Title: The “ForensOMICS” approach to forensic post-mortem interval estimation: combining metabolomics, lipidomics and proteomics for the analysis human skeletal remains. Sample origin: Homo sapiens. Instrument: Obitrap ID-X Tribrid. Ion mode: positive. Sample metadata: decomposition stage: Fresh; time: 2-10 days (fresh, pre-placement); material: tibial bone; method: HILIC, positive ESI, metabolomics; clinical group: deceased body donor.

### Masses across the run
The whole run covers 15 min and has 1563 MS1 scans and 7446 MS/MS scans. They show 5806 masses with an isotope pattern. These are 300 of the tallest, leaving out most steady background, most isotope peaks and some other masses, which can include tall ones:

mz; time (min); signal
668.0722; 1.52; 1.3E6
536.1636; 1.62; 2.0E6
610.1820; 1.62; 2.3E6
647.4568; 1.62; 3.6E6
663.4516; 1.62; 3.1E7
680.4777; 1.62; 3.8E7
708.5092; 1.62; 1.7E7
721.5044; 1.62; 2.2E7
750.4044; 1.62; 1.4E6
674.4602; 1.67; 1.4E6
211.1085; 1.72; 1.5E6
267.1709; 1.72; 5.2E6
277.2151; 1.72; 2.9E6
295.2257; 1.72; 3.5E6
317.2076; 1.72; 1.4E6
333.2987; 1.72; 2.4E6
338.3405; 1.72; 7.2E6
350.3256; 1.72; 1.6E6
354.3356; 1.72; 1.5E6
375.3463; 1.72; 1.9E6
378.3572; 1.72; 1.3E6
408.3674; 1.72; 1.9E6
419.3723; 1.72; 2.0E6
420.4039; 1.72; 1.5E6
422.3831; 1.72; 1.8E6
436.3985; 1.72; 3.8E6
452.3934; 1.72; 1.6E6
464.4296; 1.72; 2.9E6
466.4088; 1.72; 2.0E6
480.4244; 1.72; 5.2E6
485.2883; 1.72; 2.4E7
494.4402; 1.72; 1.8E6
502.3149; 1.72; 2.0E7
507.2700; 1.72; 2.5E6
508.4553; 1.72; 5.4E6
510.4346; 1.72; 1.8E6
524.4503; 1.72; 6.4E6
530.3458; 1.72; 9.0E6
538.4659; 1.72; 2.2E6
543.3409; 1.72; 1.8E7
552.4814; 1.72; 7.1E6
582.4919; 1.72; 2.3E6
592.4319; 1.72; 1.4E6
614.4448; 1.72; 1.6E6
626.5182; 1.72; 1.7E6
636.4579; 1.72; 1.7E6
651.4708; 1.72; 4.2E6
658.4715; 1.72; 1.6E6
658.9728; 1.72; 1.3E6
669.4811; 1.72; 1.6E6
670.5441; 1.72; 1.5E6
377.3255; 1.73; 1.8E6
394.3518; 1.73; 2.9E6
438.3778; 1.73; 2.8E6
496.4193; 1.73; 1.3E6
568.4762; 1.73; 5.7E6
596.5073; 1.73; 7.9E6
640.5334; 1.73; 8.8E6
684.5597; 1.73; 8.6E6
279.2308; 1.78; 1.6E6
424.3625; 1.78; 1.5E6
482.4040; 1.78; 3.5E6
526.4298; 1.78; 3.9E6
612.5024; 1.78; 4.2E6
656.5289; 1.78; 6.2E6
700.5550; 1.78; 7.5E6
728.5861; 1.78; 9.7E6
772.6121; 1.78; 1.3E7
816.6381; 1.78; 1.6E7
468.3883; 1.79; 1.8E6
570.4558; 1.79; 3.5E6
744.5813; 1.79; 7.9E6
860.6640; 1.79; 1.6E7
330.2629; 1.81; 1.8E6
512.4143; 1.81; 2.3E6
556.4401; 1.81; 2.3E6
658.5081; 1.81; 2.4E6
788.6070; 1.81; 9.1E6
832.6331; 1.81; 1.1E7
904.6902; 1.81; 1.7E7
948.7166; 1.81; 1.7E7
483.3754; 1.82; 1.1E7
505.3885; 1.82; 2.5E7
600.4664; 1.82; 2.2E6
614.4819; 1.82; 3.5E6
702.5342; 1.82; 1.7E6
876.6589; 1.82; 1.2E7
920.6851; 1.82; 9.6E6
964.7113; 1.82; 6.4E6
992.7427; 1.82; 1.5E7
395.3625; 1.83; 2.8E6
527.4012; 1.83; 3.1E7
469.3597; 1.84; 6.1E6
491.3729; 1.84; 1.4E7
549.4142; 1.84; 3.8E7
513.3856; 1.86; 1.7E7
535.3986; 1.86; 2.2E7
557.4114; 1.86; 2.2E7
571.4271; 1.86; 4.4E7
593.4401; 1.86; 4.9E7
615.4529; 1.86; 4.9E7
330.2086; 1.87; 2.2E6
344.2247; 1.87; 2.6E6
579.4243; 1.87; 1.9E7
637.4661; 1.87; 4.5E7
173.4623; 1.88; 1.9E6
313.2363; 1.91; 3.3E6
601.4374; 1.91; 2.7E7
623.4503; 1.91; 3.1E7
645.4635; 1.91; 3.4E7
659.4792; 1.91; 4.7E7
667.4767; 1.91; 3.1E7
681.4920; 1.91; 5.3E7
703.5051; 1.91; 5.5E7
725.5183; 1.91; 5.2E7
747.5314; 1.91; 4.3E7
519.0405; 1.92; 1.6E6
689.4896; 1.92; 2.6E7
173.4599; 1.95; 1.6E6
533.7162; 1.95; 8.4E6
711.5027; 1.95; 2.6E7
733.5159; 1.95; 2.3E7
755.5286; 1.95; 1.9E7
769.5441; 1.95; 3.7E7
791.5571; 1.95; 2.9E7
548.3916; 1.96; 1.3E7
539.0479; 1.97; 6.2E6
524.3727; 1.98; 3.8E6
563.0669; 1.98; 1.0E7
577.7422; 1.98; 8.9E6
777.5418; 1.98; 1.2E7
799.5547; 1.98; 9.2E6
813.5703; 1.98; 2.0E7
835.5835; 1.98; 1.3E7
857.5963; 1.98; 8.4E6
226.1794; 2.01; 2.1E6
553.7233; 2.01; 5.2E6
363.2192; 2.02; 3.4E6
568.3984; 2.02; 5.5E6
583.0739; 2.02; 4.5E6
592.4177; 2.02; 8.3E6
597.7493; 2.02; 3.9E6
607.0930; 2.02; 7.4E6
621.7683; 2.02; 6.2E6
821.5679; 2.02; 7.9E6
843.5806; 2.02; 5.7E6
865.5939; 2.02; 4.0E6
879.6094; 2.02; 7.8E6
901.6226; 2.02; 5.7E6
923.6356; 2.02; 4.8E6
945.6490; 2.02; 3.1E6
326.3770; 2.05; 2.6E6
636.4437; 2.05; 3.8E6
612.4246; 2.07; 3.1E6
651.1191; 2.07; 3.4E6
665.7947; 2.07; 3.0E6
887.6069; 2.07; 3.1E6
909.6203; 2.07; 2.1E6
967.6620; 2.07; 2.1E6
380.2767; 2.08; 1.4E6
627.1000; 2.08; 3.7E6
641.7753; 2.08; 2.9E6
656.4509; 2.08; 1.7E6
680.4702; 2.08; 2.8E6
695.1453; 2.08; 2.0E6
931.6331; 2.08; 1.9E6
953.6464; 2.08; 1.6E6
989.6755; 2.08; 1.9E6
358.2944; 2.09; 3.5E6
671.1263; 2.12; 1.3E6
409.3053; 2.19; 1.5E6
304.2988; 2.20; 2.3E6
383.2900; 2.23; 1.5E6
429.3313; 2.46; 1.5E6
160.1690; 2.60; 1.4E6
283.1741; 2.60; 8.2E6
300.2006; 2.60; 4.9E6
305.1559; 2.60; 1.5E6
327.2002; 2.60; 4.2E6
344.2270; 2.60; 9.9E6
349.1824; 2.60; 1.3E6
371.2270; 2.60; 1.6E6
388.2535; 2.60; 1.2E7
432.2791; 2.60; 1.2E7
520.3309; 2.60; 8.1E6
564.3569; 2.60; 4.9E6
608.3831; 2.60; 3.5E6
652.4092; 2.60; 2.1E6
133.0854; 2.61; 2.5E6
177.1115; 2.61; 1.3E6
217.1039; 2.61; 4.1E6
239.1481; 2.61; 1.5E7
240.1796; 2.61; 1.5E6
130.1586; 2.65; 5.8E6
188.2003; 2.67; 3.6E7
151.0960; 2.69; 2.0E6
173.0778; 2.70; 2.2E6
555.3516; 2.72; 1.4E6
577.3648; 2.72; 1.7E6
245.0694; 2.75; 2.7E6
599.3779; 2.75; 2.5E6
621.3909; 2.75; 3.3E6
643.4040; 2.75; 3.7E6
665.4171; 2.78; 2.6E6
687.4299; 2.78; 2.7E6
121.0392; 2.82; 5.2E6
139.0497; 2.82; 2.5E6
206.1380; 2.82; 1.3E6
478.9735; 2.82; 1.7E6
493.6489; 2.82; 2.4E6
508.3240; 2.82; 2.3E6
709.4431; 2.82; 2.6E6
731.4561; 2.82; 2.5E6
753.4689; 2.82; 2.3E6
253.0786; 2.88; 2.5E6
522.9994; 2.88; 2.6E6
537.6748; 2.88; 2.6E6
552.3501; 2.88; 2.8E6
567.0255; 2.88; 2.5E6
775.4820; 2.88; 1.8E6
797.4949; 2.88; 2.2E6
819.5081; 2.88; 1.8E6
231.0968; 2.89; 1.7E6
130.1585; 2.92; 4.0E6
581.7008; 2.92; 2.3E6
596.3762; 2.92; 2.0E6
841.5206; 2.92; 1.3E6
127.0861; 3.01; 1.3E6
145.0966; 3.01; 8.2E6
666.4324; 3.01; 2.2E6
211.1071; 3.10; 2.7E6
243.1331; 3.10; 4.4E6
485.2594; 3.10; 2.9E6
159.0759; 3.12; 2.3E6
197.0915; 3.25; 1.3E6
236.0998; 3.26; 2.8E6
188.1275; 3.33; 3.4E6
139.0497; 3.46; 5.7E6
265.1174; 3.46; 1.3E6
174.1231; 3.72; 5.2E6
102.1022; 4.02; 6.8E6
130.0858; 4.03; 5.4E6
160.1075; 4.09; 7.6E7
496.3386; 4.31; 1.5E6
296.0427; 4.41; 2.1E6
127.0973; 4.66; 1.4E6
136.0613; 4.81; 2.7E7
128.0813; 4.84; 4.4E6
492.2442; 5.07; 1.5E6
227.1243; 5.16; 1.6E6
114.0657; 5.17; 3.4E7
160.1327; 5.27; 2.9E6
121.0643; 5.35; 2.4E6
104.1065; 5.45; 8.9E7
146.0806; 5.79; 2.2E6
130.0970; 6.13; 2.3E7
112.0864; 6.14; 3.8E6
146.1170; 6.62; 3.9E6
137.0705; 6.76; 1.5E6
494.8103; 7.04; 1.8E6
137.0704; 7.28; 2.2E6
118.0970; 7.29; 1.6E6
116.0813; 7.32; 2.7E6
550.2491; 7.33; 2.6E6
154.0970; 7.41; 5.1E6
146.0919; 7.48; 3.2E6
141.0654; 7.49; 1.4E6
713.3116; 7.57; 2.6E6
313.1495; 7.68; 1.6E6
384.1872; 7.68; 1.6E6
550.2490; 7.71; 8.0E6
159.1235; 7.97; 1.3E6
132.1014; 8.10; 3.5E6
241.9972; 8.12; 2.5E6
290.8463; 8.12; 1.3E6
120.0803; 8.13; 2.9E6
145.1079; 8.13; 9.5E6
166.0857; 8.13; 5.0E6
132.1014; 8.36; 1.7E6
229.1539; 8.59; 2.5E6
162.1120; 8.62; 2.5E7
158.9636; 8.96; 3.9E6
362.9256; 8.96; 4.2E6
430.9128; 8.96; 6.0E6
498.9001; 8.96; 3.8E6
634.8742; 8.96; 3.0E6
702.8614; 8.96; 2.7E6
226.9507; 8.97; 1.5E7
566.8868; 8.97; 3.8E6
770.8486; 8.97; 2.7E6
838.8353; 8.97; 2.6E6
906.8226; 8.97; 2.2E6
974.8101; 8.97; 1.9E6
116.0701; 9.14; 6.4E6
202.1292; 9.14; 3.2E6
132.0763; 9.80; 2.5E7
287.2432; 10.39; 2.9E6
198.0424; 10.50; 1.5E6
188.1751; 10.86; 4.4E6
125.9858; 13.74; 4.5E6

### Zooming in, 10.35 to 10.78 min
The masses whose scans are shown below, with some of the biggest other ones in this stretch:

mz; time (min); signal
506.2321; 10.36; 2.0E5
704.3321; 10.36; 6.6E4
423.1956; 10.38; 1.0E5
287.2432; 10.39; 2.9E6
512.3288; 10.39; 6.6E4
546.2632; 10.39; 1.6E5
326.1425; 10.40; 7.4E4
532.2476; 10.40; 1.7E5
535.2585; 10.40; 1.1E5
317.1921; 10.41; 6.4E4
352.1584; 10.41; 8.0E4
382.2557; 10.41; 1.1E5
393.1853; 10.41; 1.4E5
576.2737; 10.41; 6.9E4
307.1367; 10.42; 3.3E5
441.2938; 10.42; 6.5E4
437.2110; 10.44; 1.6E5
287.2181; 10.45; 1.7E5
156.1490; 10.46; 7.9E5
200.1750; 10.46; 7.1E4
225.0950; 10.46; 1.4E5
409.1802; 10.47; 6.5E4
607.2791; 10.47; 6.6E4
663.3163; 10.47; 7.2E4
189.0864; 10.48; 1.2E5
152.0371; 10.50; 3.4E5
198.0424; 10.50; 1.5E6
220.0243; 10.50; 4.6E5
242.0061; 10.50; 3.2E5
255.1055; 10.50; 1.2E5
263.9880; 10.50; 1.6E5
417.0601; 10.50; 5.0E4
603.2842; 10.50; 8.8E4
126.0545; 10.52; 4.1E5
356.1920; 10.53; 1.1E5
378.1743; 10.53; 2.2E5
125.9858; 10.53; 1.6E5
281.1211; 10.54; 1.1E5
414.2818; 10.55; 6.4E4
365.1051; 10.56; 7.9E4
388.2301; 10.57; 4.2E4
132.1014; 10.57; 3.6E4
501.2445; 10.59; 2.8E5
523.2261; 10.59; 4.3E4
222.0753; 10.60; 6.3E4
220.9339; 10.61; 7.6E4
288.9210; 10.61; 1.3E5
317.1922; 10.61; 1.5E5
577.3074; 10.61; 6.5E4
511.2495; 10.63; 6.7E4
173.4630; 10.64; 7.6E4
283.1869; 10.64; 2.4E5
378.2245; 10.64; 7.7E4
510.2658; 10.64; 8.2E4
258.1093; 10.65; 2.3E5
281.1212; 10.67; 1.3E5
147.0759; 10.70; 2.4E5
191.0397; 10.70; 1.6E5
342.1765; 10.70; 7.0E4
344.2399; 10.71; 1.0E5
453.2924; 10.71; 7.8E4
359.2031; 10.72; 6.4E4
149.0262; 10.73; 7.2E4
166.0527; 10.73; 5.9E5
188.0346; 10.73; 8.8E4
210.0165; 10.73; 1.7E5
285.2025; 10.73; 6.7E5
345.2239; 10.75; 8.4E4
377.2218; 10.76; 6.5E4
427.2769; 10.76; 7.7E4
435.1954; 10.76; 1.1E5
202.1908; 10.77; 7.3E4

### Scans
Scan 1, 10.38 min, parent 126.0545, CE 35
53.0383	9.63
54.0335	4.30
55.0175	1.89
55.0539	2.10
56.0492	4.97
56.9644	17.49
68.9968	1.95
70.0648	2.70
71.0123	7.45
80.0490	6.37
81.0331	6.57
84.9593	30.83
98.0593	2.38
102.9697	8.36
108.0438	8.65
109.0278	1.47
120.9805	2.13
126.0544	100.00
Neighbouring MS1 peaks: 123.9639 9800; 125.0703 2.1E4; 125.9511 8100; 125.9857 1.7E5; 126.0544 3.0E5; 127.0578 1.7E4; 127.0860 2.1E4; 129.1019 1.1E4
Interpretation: Likely formula C6H7NO2 ([M+H]+, ion C6H8NO2+).

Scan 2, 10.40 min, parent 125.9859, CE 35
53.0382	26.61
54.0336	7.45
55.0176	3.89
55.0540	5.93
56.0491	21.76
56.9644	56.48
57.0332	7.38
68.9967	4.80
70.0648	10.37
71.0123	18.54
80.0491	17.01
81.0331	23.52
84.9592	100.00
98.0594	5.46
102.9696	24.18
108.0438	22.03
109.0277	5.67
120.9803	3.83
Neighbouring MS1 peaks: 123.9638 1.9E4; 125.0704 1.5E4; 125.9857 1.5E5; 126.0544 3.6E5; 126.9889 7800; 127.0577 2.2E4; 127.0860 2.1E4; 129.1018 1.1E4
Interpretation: Likely calcium adduct ion: CaC3H4NO2+. The spectrum may be mixed.

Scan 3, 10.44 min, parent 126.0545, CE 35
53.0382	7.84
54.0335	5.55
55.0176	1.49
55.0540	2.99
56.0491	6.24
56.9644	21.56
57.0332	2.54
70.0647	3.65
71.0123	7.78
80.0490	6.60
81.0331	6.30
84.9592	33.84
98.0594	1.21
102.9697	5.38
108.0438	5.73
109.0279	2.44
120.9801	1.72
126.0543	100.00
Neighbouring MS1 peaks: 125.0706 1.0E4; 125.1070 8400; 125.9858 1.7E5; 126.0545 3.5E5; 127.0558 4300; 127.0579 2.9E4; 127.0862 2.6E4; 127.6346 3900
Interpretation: Likely formula C6H7NO2 ([M+H]+, ion C6H8NO2+).

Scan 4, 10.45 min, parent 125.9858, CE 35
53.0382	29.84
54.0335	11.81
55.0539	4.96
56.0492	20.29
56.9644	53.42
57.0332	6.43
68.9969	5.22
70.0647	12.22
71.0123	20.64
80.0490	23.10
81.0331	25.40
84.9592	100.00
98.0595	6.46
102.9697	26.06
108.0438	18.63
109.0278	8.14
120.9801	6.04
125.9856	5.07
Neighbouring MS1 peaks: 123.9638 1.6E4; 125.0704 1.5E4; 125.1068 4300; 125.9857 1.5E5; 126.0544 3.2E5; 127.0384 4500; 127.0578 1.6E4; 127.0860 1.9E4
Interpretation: Likely calcium adduct ion: CaC3H4NO2+. The spectrum may be mixed.

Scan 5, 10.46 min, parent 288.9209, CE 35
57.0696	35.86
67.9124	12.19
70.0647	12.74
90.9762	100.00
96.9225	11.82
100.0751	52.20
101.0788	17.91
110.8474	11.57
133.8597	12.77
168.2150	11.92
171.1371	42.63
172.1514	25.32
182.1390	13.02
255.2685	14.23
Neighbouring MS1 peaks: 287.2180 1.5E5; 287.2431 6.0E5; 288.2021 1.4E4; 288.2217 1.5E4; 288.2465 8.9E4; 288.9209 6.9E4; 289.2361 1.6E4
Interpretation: Not annotated.

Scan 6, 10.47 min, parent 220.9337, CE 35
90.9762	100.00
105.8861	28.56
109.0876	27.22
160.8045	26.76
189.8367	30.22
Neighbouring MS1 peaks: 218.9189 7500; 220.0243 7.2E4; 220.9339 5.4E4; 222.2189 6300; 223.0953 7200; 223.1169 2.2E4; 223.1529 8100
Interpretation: Likely inorganic or metal-containing ion.

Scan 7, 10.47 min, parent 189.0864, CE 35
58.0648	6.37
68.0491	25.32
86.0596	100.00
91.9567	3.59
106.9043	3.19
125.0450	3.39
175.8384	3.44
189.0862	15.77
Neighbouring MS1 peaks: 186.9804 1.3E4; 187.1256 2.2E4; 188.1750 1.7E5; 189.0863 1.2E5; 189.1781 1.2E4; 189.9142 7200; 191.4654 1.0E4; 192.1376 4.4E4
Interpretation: Likely formula C7H12N2O4 ([M+H]+, ion C7H13N2O4+). Class: Carboxylic acids and derivatives.
Peaks:
189.0862 precursor
86.0596 C4H8NO+
68.0491 C4H6N+
58.0648 C3H8N+
Candidates for C7H12N2O4 [M+H]+, with the chance of each:
0.46 O=C(O)CNC(=O)C1CC(O)CN1
0.54 not listed

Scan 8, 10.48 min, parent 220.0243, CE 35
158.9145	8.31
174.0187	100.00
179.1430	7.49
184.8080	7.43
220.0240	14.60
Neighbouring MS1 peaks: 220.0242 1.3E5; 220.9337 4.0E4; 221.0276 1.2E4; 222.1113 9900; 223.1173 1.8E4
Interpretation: [M+Na]+ of C5H11NO5S; best candidate, uncertain: Tauropine, CC(NCCS(=O)(=O)O)C(=O)O. Class: Carboxylic acids and derivatives.
Peaks:
220.0240 precursor
174.0187 C4H9NNaO3S+
Candidates for C5H11NO5S [M+Na]+, with the chance of each:
0.65 Tauropine, CC(NCCS(=O)(=O)O)C(=O)O
0.35 not listed

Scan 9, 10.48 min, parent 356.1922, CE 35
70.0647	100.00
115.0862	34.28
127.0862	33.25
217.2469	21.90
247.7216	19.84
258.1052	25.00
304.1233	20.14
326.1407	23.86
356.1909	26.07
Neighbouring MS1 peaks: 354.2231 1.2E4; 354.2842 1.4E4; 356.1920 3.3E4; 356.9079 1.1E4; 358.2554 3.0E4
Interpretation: Likely formula C15H25N5O5 ([M+H]+, ion C15H26N5O5+). This scan alone may not settle the call.
Peaks:
356.1909 precursor
127.0862 C6H11N2O+
115.0862 C5H11N2O+
70.0647 C4H8N+

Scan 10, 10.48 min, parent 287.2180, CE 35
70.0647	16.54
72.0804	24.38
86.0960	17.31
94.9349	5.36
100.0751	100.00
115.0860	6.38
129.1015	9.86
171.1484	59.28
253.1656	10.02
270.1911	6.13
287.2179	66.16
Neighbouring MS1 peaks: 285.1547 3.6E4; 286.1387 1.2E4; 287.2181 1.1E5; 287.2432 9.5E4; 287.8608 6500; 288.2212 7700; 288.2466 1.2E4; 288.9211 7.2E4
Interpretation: Likely formula C12H26N6O2 ([M+H]+, ion C12H27N6O2+). Class: Carboxylic acids and derivatives. This scan alone may not settle the call.
Peaks:
287.2179 precursor
270.1911 C12H24N5O2+
171.1484 C9H19N2O+
129.1015 C6H13N2O+
115.0860 C5H11N2O+
100.0751 C5H10NO+
86.0960 C5H12N+
72.0804 C4H10N+
70.0647 C4H8N+
Candidates for C12H26N6O2 [M+H]+, with the chance of each:
0.14 CC(C)C(NC(=O)CN)C(=O)NCCCCN=C(N)N (in silico)
0.86 not listed

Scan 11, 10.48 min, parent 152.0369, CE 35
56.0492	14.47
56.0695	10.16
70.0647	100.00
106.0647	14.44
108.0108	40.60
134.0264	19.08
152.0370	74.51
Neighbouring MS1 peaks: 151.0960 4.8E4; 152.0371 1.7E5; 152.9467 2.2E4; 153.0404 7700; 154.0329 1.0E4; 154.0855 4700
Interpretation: Ion formula C4H10NO3S+; adduct and structure open.
Peaks:
152.0370 precursor
134.0264 C4H8NO2S+
108.0108 C2H6NO2S+
70.0647 C4H8N+
56.0492 C3H6N+

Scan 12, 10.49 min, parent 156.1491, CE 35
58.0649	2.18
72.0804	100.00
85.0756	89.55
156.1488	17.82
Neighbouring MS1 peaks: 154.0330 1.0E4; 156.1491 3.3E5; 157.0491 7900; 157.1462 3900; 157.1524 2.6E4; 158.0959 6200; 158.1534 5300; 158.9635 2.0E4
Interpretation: Likely formula C8H17N3 ([M+H]+, ion C8H18N3+).
Peaks:
156.1488 precursor
85.0756 C4H9N2+
72.0804 C4H10N+

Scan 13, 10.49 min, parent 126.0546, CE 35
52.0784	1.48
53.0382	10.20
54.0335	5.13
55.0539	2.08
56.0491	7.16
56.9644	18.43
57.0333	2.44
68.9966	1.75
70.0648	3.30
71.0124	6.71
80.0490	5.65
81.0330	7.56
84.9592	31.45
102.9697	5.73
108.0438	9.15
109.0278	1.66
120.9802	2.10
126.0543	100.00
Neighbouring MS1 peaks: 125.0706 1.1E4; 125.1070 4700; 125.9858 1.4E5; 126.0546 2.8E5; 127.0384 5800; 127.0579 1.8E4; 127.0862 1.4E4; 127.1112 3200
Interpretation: Likely formula C6H7NO2 ([M+H]+, ion C6H8NO2+).

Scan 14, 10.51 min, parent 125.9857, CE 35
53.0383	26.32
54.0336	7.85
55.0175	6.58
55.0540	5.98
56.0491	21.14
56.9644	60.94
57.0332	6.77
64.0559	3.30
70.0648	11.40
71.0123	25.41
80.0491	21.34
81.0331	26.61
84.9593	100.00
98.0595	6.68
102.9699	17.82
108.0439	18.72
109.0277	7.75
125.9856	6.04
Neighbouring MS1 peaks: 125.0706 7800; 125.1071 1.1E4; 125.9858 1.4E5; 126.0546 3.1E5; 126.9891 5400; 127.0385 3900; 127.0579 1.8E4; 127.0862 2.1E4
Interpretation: Unassigned. The spectrum may be mixed.

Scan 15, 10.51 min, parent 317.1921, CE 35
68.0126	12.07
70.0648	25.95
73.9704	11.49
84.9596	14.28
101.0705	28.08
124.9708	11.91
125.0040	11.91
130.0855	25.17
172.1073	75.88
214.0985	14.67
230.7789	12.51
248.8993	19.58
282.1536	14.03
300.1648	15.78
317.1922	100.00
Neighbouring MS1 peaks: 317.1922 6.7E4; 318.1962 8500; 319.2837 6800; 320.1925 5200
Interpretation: Likely formula C12H24N6O4 ([M+H]+, ion C12H25N6O4+). This scan alone may not settle the call.
Peaks:
317.1922 precursor
300.1648 C12H22N5O4+
282.1536 C12H20N5O3+
172.1073 C7H14N3O2+
130.0855 C6H12NO2+
101.0705 C4H9N2O+
70.0648 C4H8N+
68.0126 C3H2NO+

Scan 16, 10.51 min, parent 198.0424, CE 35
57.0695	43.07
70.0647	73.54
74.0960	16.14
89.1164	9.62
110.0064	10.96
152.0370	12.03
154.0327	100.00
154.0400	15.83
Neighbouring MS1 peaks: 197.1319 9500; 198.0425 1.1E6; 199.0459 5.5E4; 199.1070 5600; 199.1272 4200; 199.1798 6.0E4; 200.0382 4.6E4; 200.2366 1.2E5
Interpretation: Appears at about the same time as scan 8, and together they fit one molecule, C5H11NO5S, as [M+Na]+ there and [M+H]+ here. The ion is then C5H12NO5S+.
Peaks:
152.0370 C4H10NO3S+
74.0960 C4H12N+
70.0647 C4H8N+
57.0695 C4H9+
Candidates for C5H11NO5S [M+H]+, with the chance of each:
0.44 Tauropine, CC(NCCS(=O)(=O)O)C(=O)O
0.56 not listed

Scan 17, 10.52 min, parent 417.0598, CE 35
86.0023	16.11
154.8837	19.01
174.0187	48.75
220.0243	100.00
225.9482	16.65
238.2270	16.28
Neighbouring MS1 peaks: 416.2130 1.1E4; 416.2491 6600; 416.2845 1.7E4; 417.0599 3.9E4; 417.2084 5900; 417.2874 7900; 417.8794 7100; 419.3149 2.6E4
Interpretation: Elutes with scan 8, and the two masses fit one molecule, C5H11NO5S, as [M+Na]+ there and [2M+Na]+ here. [2M+Na]+ of C5H11NO5S; best candidate, uncertain: Tauropine, CC(NCCS(=O)(=O)O)C(=O)O. This ion alone may not settle the call.
Peaks:
220.0243 C5H11NNaO5S+

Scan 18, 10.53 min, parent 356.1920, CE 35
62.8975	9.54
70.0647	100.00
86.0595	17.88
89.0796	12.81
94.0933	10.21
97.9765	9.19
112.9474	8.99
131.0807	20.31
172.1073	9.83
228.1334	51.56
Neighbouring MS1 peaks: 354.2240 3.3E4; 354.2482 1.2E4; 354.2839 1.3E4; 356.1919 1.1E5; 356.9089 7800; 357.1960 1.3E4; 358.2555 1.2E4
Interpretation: Likely formula C15H25N5O5 ([M+H]+, ion C15H26N5O5+). Class: Polypeptides.
Peaks:
228.1334 C10H18N3O3+
172.1073 C7H14N3O2+
131.0807 C5H11N2O2+
86.0595 C4H8NO+
70.0647 C4H8N+

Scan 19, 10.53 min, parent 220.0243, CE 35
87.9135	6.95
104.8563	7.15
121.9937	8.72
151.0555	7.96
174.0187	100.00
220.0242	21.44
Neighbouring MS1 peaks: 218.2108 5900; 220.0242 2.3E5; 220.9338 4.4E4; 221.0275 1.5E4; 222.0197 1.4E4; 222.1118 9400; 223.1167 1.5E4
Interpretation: Tentative composition C5H11NNaO5S+.
Peaks:
220.0242 precursor
174.0187 C4H9NNaO3S+
Candidates for C5H11NO5S [M+Na]+, with the chance of each:
0.40 Tauropine, CC(NCCS(=O)(=O)O)C(=O)O
0.60 not listed

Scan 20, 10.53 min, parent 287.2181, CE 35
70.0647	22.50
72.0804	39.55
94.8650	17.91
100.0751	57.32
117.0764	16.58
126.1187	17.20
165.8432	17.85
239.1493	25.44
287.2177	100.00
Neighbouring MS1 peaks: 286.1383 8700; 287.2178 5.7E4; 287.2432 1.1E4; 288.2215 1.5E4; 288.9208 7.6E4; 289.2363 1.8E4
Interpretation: Likely formula C12H26N6O2 ([M+H]+, ion C12H27N6O2+). Class: Carboxylic acids and derivatives. This scan alone may not settle the call.
Peaks:
287.2177 precursor
100.0751 C5H10NO+
72.0804 C4H10N+
70.0647 C4H8N+
Candidates for C12H26N6O2 [M+H]+, with the chance of each:
0.14 CC(C)C(NC(=O)CN)C(=O)NCCCCN=C(N)N (in silico)
0.86 not listed

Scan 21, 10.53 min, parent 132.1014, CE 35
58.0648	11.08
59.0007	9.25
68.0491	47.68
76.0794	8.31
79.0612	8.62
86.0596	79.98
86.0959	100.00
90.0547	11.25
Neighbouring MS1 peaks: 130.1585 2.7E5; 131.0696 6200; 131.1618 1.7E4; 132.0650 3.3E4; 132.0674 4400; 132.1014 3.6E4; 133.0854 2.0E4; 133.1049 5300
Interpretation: [M+H]+ of C6H13NO2; a weak lead is Leucine, CC(C)CC(N)C(=O)O or something close to it. Class: Carboxylic acids and derivatives. The spectrum may be mixed.
Peaks:
90.0547 C3H8NO2+
86.0959 C5H12N+
86.0596 C4H8NO+
68.0491 C4H6N+
58.0648 C3H8N+

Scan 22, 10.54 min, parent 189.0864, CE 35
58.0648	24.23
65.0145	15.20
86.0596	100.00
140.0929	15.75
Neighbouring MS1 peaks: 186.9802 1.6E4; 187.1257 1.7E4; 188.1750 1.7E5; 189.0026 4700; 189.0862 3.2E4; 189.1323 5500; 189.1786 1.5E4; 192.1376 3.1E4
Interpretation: Likely formula C7H12N2O4 ([M+H]+, ion C7H13N2O4+). Class: Carboxylic acids and derivatives.
Peaks:
86.0596 C4H8NO+
58.0648 C3H8N+
Candidates for C7H12N2O4 [M+H]+, with the chance of each:
0.25 glycyl-hydroxyproline, NCC(=O)N1CC(O)CC1C(=O)O
0.04 O=C(O)CNC(=O)C1CC(O)CN1
0.71 not listed

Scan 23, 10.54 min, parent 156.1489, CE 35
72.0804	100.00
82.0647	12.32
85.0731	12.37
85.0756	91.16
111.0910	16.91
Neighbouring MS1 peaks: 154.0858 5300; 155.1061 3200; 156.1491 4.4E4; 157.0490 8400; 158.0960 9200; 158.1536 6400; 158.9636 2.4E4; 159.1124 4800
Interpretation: Likely formula C8H17N3 ([M+H]+, ion C8H18N3+).
Peaks:
111.0910 C6H11N2+
85.0756 C4H9N2+
82.0647 C5H8N+
72.0804 C4H10N+
Candidates for C8H17N3 [M+H]+, with the chance of each:
0.26 1-Ethyl-3-(3-dimethylaminopropyl)carbodiimide, CCN=C=NCCCN(C)C
0.74 not listed

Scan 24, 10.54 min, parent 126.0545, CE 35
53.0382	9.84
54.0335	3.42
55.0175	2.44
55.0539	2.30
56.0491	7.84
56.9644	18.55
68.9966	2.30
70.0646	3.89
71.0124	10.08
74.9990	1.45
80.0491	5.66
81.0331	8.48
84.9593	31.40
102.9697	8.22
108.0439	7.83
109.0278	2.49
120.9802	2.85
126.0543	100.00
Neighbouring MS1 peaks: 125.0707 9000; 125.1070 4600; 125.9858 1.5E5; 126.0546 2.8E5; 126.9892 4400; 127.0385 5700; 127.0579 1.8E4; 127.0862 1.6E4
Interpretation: Likely formula C6H7NO2 ([M+H]+, ion C6H8NO2+).

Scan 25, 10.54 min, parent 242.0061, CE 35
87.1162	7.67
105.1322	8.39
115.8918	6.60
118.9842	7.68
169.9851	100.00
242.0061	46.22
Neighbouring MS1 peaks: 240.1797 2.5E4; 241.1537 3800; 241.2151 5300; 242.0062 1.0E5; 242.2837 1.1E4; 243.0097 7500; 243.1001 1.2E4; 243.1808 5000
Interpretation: Elutes with scan 8, and the two masses fit one molecule, C5H11NO5S, as [M+Na]+ there and [M+2Na-H]+ here. From this scan alone: Likely inorganic or metal-containing ion.

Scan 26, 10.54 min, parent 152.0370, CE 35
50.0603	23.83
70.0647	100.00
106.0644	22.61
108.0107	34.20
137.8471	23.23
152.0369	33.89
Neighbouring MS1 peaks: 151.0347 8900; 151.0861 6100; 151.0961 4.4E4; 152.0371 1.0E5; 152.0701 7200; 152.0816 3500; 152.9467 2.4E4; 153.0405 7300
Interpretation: Tentative composition C4H10NO3S+.
Peaks:
152.0369 precursor
108.0107 C2H6NO2S+
70.0647 C4H8N+

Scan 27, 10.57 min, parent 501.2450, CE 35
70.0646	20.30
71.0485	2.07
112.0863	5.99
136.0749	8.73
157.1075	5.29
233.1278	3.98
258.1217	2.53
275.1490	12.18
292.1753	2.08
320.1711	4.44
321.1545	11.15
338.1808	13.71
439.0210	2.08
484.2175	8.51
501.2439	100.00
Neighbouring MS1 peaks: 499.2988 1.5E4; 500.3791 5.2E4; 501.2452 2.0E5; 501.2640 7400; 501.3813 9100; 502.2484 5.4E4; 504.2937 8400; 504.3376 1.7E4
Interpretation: Likely Arg-Tyr-Tyr, NC(N)=NCCCC(N)C(=O)NC(Cc1ccc(O)cc1)C(=O)NC(Cc1ccc(O)cc1)C(=O)O or a close isomer (C24H32N6O6, [M+H]+). Class: Polypeptides.
Peaks:
501.2439 precursor
484.2175 C24H30N5O6+
338.1808 C15H24N5O4+
321.1545 C15H21N4O4+
292.1753 C14H22N5O2+
275.1490 C14H19N4O2+
258.1217 C14H16N3O2+
233.1278 C13H17N2O2+
157.1075 C6H13N4O+
136.0749 C8H10NO+
112.0863 C5H10N3+
71.0485 C4H7O+
70.0646 C4H8N+

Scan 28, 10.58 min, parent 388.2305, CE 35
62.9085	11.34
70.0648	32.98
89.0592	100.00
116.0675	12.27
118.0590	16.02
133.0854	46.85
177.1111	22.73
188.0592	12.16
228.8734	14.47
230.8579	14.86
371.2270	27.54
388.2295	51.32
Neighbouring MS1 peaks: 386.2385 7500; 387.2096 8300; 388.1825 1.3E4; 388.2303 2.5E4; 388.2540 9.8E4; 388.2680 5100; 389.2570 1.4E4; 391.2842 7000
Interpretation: Unknown. The spectrum may be mixed.

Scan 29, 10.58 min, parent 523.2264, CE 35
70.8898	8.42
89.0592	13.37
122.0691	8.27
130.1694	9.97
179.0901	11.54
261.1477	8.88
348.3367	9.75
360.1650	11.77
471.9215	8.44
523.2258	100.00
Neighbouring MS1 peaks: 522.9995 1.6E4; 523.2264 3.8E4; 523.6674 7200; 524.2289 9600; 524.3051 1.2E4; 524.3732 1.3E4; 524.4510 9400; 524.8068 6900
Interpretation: Elutes with scan 27, and the two masses fit one molecule, C24H32N6O6, as [M+H]+ there and [M+Na]+ here. [M+Na]+ of C24H32N6O6; a weak lead is Arg-Tyr-Tyr, NC(N)=NCCCC(N)C(=O)NC(Cc1ccc(O)cc1)C(=O)NC(Cc1ccc(O)cc1)C(=O)O or something close to it. Class: Polypeptides. This ion alone may not settle the call.
Peaks:
523.2258 precursor
360.1650 C17H22N5O4+
261.1477 C16H21O3+
122.0691 C4H9N3Na+

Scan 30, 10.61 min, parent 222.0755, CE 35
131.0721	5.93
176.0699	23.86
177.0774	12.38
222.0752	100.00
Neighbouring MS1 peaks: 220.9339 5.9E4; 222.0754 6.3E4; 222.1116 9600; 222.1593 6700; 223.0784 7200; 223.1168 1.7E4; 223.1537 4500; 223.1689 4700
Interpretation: Ion formula C11H12NO4+; adduct and structure open.
Peaks:
222.0752 precursor
177.0774 C10H11NO2+•
176.0699 C10H10NO2+
131.0721 C9H9N+•

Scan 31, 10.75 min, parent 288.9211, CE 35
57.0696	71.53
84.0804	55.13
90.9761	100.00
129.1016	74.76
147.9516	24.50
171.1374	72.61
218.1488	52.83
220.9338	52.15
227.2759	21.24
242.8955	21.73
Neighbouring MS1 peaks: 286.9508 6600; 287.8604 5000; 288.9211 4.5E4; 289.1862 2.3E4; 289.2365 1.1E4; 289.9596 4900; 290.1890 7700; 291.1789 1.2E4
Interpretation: Unknown.

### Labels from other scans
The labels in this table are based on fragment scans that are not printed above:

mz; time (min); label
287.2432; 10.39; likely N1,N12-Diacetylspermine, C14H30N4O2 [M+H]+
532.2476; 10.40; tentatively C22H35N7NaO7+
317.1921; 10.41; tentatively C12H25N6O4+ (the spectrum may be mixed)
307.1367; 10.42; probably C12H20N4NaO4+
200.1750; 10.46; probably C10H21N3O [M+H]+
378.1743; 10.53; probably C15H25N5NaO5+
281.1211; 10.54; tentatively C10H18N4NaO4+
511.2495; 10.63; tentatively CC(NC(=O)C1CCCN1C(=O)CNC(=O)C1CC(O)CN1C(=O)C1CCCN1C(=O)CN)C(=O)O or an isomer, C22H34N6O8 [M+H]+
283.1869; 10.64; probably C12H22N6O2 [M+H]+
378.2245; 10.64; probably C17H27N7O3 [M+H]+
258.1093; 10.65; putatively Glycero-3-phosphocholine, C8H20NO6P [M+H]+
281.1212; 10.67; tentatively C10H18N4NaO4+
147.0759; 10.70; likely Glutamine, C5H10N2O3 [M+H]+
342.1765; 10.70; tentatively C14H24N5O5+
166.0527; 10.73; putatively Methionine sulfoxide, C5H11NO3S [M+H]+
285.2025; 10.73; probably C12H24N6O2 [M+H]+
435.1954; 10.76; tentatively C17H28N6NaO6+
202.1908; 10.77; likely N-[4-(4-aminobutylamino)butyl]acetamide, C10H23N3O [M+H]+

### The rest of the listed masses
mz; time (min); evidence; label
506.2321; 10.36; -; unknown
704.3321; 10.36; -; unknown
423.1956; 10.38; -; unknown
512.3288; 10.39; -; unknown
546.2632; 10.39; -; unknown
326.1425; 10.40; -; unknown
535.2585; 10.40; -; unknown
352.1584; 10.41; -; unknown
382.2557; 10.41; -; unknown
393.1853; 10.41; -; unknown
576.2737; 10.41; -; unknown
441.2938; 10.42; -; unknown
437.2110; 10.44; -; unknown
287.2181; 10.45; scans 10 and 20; probably C12H26N6O2 [M+H]+
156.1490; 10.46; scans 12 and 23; probably C8H17N3 [M+H]+
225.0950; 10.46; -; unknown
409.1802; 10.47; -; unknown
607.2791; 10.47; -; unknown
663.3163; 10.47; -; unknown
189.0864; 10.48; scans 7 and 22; probably C7H12N2O4 [M+H]+
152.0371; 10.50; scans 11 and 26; C4H10NO3S+
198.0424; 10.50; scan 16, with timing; probably [M+H]+ of the molecule that gives 220.0243 (tentatively Tauropine)
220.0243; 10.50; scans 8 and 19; tentatively Tauropine, C5H11NO5S [M+Na]+
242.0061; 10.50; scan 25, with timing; probably [M+2Na-H]+ of the molecule that gives 220.0243 (tentatively Tauropine)
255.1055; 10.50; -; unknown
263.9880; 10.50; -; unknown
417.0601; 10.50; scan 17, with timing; probably [2M+Na]+ of the molecule that gives 220.0243 (tentatively Tauropine)
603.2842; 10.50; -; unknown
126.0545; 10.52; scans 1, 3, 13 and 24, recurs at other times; probably C6H7NO2 [M+H]+ (perhaps background, or a peak's tail)
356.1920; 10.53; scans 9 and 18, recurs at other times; probably C15H25N5O5 [M+H]+ (perhaps background, or a peak's tail)
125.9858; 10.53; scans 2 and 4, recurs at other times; probably a calcium adduct ion (perhaps background, or a peak's tail)
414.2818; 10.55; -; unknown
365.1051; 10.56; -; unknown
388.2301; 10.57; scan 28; unknown
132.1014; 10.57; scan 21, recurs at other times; tentatively Leucine or an isomer, C6H13NO2 [M+H]+ (the spectrum may be mixed) (perhaps background, or a peak's tail)
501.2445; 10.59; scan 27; likely Arg-Tyr-Tyr or an isomer, C24H32N6O6 [M+H]+
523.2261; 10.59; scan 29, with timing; probably [M+Na]+ of the molecule that gives 501.2445 (likely Arg-Tyr-Tyr or an isomer)
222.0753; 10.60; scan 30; C11H12NO4+
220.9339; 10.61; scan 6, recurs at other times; probably an inorganic or metal-containing ion (perhaps background, or a peak's tail)
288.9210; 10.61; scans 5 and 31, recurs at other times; unknown (perhaps background, or a peak's tail)
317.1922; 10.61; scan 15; probably C12H24N6O4 [M+H]+
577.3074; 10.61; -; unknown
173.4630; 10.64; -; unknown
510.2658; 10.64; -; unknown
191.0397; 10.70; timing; probably [M+2Na-H]+ of the molecule that gives 147.0759 (likely Glutamine)
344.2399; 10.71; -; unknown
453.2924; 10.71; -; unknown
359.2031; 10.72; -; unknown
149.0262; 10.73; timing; probably [M+H-NH3]+ of the molecule that gives 166.0527 (putatively Methionine sulfoxide)
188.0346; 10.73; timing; probably [M+Na]+ of the molecule that gives 166.0527 (putatively Methionine sulfoxide)
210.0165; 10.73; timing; probably [M+2Na-H]+ of the molecule that gives 166.0527 (putatively Methionine sulfoxide)
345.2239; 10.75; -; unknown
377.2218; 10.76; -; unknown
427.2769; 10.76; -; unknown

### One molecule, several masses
- At 10.50 min, 4 masses probably come from one molecule, tentatively Tauropine (C5H11NO5S): 220.0243 [M+Na]+, 198.0424 [M+H]+, 242.0061 [M+2Na-H]+ and 417.0601 [2M+Na]+.
- At 10.59 min, 2 masses probably come from one molecule, likely Arg-Tyr-Tyr or an isomer (C24H32N6O6): 501.2445 [M+H]+ and 523.2261 [M+Na]+.
- At 10.70 min, 2 masses probably come from one molecule, likely Glutamine (C5H10N2O3): 147.0759 [M+H]+ and 191.0397 [M+2Na-H]+.
- At 10.73 min, 4 masses probably come from one molecule, putatively Methionine sulfoxide (C5H11NO3S): 166.0527 [M+H]+, 188.0346 [M+Na]+, 210.0165 [M+2Na-H]+ and 149.0262 [M+H-NH3]+.